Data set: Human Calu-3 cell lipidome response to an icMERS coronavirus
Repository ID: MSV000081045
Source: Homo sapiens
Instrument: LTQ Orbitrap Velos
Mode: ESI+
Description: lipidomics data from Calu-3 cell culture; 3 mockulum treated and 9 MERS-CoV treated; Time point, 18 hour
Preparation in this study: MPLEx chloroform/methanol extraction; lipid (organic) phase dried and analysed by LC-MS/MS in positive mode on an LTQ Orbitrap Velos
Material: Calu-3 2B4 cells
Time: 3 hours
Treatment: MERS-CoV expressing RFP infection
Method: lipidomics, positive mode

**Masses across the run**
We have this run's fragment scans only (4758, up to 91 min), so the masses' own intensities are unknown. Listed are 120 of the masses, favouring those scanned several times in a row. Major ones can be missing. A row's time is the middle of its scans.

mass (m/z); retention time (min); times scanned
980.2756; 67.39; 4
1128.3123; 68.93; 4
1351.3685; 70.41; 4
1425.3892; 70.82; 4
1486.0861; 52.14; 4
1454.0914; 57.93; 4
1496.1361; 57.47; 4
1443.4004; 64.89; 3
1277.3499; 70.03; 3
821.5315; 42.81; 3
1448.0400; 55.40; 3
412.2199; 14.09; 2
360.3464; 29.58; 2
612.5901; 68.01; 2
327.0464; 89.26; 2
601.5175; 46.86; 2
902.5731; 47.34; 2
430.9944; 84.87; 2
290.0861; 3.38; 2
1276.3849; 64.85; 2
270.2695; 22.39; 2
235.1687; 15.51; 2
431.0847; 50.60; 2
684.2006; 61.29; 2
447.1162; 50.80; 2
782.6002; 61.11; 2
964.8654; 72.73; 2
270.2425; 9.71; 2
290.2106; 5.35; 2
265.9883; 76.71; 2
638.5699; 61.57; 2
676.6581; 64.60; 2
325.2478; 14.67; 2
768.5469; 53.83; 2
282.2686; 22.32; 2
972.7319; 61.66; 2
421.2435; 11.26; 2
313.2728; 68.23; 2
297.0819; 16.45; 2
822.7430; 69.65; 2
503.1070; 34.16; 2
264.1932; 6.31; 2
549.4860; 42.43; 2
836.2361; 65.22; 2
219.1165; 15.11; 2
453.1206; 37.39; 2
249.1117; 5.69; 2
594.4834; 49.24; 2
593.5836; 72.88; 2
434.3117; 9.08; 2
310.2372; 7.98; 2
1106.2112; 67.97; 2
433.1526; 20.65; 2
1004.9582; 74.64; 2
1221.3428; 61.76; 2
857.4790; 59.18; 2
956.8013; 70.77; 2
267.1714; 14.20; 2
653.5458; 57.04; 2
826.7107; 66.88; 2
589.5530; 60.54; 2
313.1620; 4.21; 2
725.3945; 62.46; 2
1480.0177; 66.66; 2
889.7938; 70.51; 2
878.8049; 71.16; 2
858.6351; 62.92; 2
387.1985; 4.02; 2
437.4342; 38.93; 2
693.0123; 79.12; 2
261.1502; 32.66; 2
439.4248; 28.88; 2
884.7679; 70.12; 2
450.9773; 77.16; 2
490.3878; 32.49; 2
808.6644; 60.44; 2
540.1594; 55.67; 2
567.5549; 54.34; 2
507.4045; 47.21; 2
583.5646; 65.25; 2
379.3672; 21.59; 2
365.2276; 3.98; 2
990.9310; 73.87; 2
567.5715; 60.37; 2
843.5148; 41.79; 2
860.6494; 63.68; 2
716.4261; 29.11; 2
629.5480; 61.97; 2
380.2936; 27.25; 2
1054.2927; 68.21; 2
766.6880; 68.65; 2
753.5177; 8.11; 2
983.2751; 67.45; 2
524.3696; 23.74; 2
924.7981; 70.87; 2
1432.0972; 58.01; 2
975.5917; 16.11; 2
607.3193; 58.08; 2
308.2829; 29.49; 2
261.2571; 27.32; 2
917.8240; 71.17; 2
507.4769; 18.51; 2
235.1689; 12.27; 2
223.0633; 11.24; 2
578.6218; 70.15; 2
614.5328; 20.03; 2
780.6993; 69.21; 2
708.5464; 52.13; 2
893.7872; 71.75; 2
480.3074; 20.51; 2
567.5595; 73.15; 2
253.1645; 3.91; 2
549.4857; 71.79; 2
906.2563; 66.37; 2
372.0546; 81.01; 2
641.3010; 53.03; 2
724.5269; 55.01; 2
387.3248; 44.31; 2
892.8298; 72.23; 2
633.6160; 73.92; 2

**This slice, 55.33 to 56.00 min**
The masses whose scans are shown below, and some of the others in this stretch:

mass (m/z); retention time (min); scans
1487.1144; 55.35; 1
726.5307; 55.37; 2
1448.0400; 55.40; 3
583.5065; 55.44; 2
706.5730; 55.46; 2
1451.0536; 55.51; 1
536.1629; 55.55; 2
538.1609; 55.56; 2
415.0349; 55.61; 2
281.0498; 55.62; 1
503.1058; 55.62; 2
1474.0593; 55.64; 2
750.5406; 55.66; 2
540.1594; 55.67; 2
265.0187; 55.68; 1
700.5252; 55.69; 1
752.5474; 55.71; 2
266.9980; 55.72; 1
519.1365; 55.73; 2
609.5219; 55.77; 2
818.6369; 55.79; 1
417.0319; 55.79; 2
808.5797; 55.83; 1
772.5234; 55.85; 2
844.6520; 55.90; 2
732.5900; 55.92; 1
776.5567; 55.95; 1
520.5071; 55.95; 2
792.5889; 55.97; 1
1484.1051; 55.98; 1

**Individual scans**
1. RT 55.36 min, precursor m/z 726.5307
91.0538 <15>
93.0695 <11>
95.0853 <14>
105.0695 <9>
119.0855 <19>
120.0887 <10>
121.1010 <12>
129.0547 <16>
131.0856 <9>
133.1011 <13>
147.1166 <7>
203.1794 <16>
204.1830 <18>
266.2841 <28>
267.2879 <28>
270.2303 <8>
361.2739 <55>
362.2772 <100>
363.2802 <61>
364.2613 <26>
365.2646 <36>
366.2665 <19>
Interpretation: Ion formula probably C41H75NO7P+. What was isolated is the M+2 isotope of that ion. Estimated probability 0.59.

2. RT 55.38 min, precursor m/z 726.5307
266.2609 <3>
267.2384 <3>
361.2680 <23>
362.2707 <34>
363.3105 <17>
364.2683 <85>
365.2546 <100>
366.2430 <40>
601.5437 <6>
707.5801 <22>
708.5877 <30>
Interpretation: Ion formula probably C41H75NO7P+. What was isolated is the M+2 isotope of that ion.

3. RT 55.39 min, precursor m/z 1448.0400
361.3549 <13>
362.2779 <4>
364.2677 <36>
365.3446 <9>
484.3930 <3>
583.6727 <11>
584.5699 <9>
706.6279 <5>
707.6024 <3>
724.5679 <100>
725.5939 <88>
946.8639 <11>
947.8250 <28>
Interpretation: Ion formula probably C82H149N2O14P2+. Another ion of the same compound would help confirm this. Some main peaks are unassigned, so the spectrum may be mixed.

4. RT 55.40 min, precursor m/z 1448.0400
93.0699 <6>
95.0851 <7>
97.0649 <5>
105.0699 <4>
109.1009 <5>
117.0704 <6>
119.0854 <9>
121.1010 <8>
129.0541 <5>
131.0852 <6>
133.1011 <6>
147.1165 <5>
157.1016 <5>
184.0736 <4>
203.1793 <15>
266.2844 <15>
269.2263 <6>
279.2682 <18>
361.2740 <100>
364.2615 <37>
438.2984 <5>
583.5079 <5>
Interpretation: Likely the lipid PE O-36:5 (C41H74NO7P, [2M+H]+). Another ion of the same compound would help confirm this. Estimated probability 0.85.
Annotated peaks:
- 93.0699 C7H9+
- 95.0851 C7H11+
- 97.0649 C6H9O+
- 109.1009 C8H13+
- 117.0704 C9H9+
- 119.0854 C9H11+
- 121.1010 C9H13+
- 129.0541 C6H9O3+
- 131.0852 C10H11+
- 133.1011 C10H13+
- 147.1165 C11H15+
- 203.1793 C15H23+
- 266.2844 C18H36N+
- 279.2682 C19H35O+
- 361.2740 C23H37O3+
- 364.2615 C18H39NO4P+
- 438.2984 C21H45NO6P+

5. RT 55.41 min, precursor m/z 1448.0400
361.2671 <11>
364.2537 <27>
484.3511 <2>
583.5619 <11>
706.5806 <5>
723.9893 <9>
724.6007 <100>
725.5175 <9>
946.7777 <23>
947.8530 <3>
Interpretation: The ion is C82H149N2O14P2+. Another ion of the same compound would help confirm this. Some main peaks are unassigned, so the spectrum may be mixed.

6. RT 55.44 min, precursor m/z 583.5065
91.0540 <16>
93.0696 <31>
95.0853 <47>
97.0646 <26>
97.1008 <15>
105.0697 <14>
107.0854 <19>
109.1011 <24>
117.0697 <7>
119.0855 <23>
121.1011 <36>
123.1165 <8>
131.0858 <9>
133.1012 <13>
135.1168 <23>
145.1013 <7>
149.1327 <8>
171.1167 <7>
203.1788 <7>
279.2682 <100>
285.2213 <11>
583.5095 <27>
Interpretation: Ion formula probably C39H67O3+. Estimated probability 0.51.
Annotated peaks:
- 91.0540 C7H7+
- 93.0696 C7H9+
- 95.0853 C7H11+
- 97.0646 C6H9O+
- 97.1008 C7H13+
- 105.0697 C8H9+
- 107.0854 C8H11+
- 109.1011 C8H13+
- 117.0697 C9H9+
- 119.0855 C9H11+
- 121.1011 C9H13+
- 123.1165 C9H15+
- 131.0858 C10H11+
- 133.1012 C10H13+
- 135.1168 C10H15+
- 145.1013 C11H13+
- 149.1327 C11H17+
- 171.1167 C13H15+
- 203.1788 C15H23+
- 279.2682 C19H35O+
- 285.2213 C20H29O+
- 583.5095 C39H67O3+ precursor

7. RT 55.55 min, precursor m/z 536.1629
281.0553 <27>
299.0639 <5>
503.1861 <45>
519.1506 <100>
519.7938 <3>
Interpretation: Likely siloxane background ion. This scan alone may not settle the call. Estimated probability 0.93.

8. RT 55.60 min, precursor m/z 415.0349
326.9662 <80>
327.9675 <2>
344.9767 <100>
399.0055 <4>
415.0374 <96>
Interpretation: Likely inorganic or metal-containing ion. Estimated probability 0.80.

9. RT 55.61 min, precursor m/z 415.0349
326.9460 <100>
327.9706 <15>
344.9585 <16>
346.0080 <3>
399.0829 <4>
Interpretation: Likely inorganic or metal-containing ion. Estimated probability 0.80.

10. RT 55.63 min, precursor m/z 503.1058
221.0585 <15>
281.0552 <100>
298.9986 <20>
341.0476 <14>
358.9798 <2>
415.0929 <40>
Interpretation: Likely siloxane background ion. This scan alone may not settle the call. Estimated probability 0.93.

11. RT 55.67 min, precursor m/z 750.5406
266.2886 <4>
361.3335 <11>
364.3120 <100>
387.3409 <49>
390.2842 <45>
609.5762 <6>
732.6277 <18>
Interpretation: Ion formula probably C43H77NO7P+. This scan alone may not settle the call.

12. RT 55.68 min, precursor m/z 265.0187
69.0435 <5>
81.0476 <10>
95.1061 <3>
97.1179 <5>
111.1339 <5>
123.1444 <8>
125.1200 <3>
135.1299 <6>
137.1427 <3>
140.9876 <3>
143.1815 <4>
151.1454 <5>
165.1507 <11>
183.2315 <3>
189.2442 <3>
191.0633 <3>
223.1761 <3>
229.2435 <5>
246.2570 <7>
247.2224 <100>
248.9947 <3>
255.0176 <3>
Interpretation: Likely inorganic or metal-containing ion. This scan alone may not settle the call. Estimated probability 0.78.

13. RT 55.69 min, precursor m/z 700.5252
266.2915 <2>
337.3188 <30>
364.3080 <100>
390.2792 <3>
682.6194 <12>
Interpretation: The ion is C39H75NO7P+. This scan alone may not settle the call.

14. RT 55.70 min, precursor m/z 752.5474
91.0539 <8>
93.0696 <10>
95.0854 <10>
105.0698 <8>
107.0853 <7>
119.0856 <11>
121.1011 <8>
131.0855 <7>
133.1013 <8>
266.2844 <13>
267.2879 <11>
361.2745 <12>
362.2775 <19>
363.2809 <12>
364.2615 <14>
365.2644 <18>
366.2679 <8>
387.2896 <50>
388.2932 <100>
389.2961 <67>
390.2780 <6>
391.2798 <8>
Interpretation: Low-mass fragments fit 133.1013 C10H13+, 131.0855 C10H11+, 121.1011 C9H13+, 119.0856 C9H11+, 107.0853 C8H11+, 105.0698 C8H9+, 95.0854 C7H11+, 93.0696 C7H9+, 91.0539 C7H7+. Formula: undetermined. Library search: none.

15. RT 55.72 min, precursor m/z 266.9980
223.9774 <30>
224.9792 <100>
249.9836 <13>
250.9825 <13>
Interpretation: Likely inorganic or metal-containing ion. Estimated probability 0.80.

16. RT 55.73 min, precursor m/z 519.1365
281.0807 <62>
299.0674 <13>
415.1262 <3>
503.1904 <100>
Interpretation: Likely siloxane background ion. This scan alone may not settle the call. Estimated probability 0.93.

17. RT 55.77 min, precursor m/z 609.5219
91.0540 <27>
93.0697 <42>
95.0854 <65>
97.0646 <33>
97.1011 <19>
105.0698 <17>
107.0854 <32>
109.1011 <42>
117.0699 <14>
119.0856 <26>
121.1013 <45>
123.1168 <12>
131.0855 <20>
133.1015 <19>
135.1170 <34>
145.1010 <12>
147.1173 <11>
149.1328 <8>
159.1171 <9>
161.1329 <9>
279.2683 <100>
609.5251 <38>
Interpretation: Ranked ion formulas (unconfirmed): C41H69O3+, score 0.87. Top candidate: [M+H]+ of C41H68O3. Under C41H69O3+: assigned product ions: 279.2683 C19H35O+, 161.1329 C12H17+, 159.1171 C12H15+, 149.1328 C11H17+, 147.1173 C11H15+, 145.1010 C11H13+, 135.1170 C10H15+, 133.1015 C10H13+, 131.0855 C10H11+, 123.1168 C9H15+, 121.1013 C9H13+, 119.0856 C9H11+, 117.0699 C9H9+, 109.1011 C8H13+, 107.0854 C8H11+, 105.0698 C8H9+, 97.1011 C7H13+, 97.0646 C6H9O+, 95.0854 C7H11+, 93.0697 C7H9+, 91.0540 C7H7+. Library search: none.

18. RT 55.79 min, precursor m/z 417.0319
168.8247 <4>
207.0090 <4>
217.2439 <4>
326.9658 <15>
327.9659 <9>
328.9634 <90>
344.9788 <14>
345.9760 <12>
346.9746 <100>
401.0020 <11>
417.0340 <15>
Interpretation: Likely inorganic or metal-containing ion. Estimated probability 0.80.

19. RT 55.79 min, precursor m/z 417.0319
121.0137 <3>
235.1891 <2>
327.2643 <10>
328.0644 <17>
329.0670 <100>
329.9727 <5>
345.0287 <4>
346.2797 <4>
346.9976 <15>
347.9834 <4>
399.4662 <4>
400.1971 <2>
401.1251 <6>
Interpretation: Likely inorganic or metal-containing ion. This scan alone may not settle the call. Estimated probability 0.78.

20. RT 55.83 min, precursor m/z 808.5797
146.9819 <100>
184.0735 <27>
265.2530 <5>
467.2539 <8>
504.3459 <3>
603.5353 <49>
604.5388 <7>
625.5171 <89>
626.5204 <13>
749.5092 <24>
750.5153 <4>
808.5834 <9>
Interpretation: The ion is C44H84NNaO8P+. Estimated probability 0.95. Likely class: Glycerophospholipids.
Annotated peaks:
- 146.9819 C2H5NaO4P+
- 265.2530 C18H33O+
- 467.2539 C23H41NaO6P+
- 749.5092 C41H75NaO8P+ loss of C3H9N
- 808.5834 C44H84NNaO8P+ precursor

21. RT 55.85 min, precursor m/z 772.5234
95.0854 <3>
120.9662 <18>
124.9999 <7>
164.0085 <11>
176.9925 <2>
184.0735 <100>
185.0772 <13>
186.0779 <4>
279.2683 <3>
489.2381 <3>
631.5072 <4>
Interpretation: Ion formula probably C43H76NNaO7P+. Estimated probability 0.76. Likely class: Glycerophospholipids.
Annotated peaks:
- 164.0085 C2H8NNaO4P+

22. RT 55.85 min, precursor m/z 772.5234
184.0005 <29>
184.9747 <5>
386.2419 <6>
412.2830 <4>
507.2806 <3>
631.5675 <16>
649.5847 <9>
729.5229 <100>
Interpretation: A weak lead: PE O-38:6, C43H76NO7P, [M+Na]+. This scan alone may not settle the call. Estimated probability 0.65.
Annotated peaks:
- 386.2419 C18H38NNaO4P+
- 631.5675 C41H75O4+
- 729.5229 C42H75NaO6P+ loss of HNCO

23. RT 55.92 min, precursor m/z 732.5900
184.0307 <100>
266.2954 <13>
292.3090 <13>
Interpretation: Ion formula probably C41H83NO7P+. This scan alone may not settle the call. Estimated probability 0.73.

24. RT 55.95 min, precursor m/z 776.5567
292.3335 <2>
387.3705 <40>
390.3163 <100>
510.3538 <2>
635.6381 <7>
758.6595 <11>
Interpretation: A weak lead: PE 40:5, C45H80NO8P, [M+H-H2O]+. Estimated probability 0.54.
Annotated peaks:
- 390.3163 C28H40N+

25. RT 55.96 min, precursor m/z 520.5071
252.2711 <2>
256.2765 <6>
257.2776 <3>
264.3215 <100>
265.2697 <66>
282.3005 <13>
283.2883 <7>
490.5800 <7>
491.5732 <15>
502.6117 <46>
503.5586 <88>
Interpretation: The ion is C34H66NO2+. This scan alone may not settle the call. Some main peaks are unassigned, so the spectrum may be mixed.

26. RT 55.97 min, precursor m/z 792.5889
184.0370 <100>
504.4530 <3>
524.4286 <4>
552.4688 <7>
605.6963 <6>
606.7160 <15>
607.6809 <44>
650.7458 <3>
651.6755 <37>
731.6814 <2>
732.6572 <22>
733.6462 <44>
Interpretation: Likely the lipid PC 38:4 (C46H84NO8P, [M+H-H2O]+). Some main peaks are unassigned, so the spectrum may be mixed.

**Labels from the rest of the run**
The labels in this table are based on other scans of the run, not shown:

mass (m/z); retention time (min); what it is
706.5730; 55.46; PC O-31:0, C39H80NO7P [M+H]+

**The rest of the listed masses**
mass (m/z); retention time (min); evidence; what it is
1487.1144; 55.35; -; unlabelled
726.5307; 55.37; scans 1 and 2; perhaps an isotope peak of C41H75NO7P+
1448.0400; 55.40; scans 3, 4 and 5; likely PE O-36:5, C41H74NO7P [2M+H]+
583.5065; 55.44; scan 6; tentatively C39H67O3+
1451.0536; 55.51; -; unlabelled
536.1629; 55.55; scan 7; probably a siloxane background ion
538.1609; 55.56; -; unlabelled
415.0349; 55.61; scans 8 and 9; probably an inorganic or metal-containing ion
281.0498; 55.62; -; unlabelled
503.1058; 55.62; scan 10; probably a siloxane background ion
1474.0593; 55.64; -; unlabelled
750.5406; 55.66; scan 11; tentatively C43H77NO7P+
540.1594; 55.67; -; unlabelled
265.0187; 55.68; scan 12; probably an inorganic or metal-containing ion
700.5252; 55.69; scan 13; probably C39H75NO7P+
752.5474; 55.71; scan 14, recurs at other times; unlabelled (perhaps background, or a peak's tail)
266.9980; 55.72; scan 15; probably an inorganic or metal-containing ion
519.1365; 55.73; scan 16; probably a siloxane background ion
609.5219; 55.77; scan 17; unlabelled
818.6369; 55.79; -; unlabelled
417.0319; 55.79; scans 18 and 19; probably an inorganic or metal-containing ion
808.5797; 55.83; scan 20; C44H84NNaO8P+
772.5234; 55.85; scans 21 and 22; tentatively PE O-38:6, C43H76NO7P [M+Na]+
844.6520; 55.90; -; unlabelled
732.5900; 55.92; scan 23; tentatively C41H83NO7P+
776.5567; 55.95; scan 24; tentatively PE 40:5, C45H80NO8P [M+H-H2O]+
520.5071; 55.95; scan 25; probably C34H66NO2+ (the spectrum may be mixed)
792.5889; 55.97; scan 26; likely PC 38:4, C46H84NO8P [M+H-H2O]+ (the spectrum may be mixed)
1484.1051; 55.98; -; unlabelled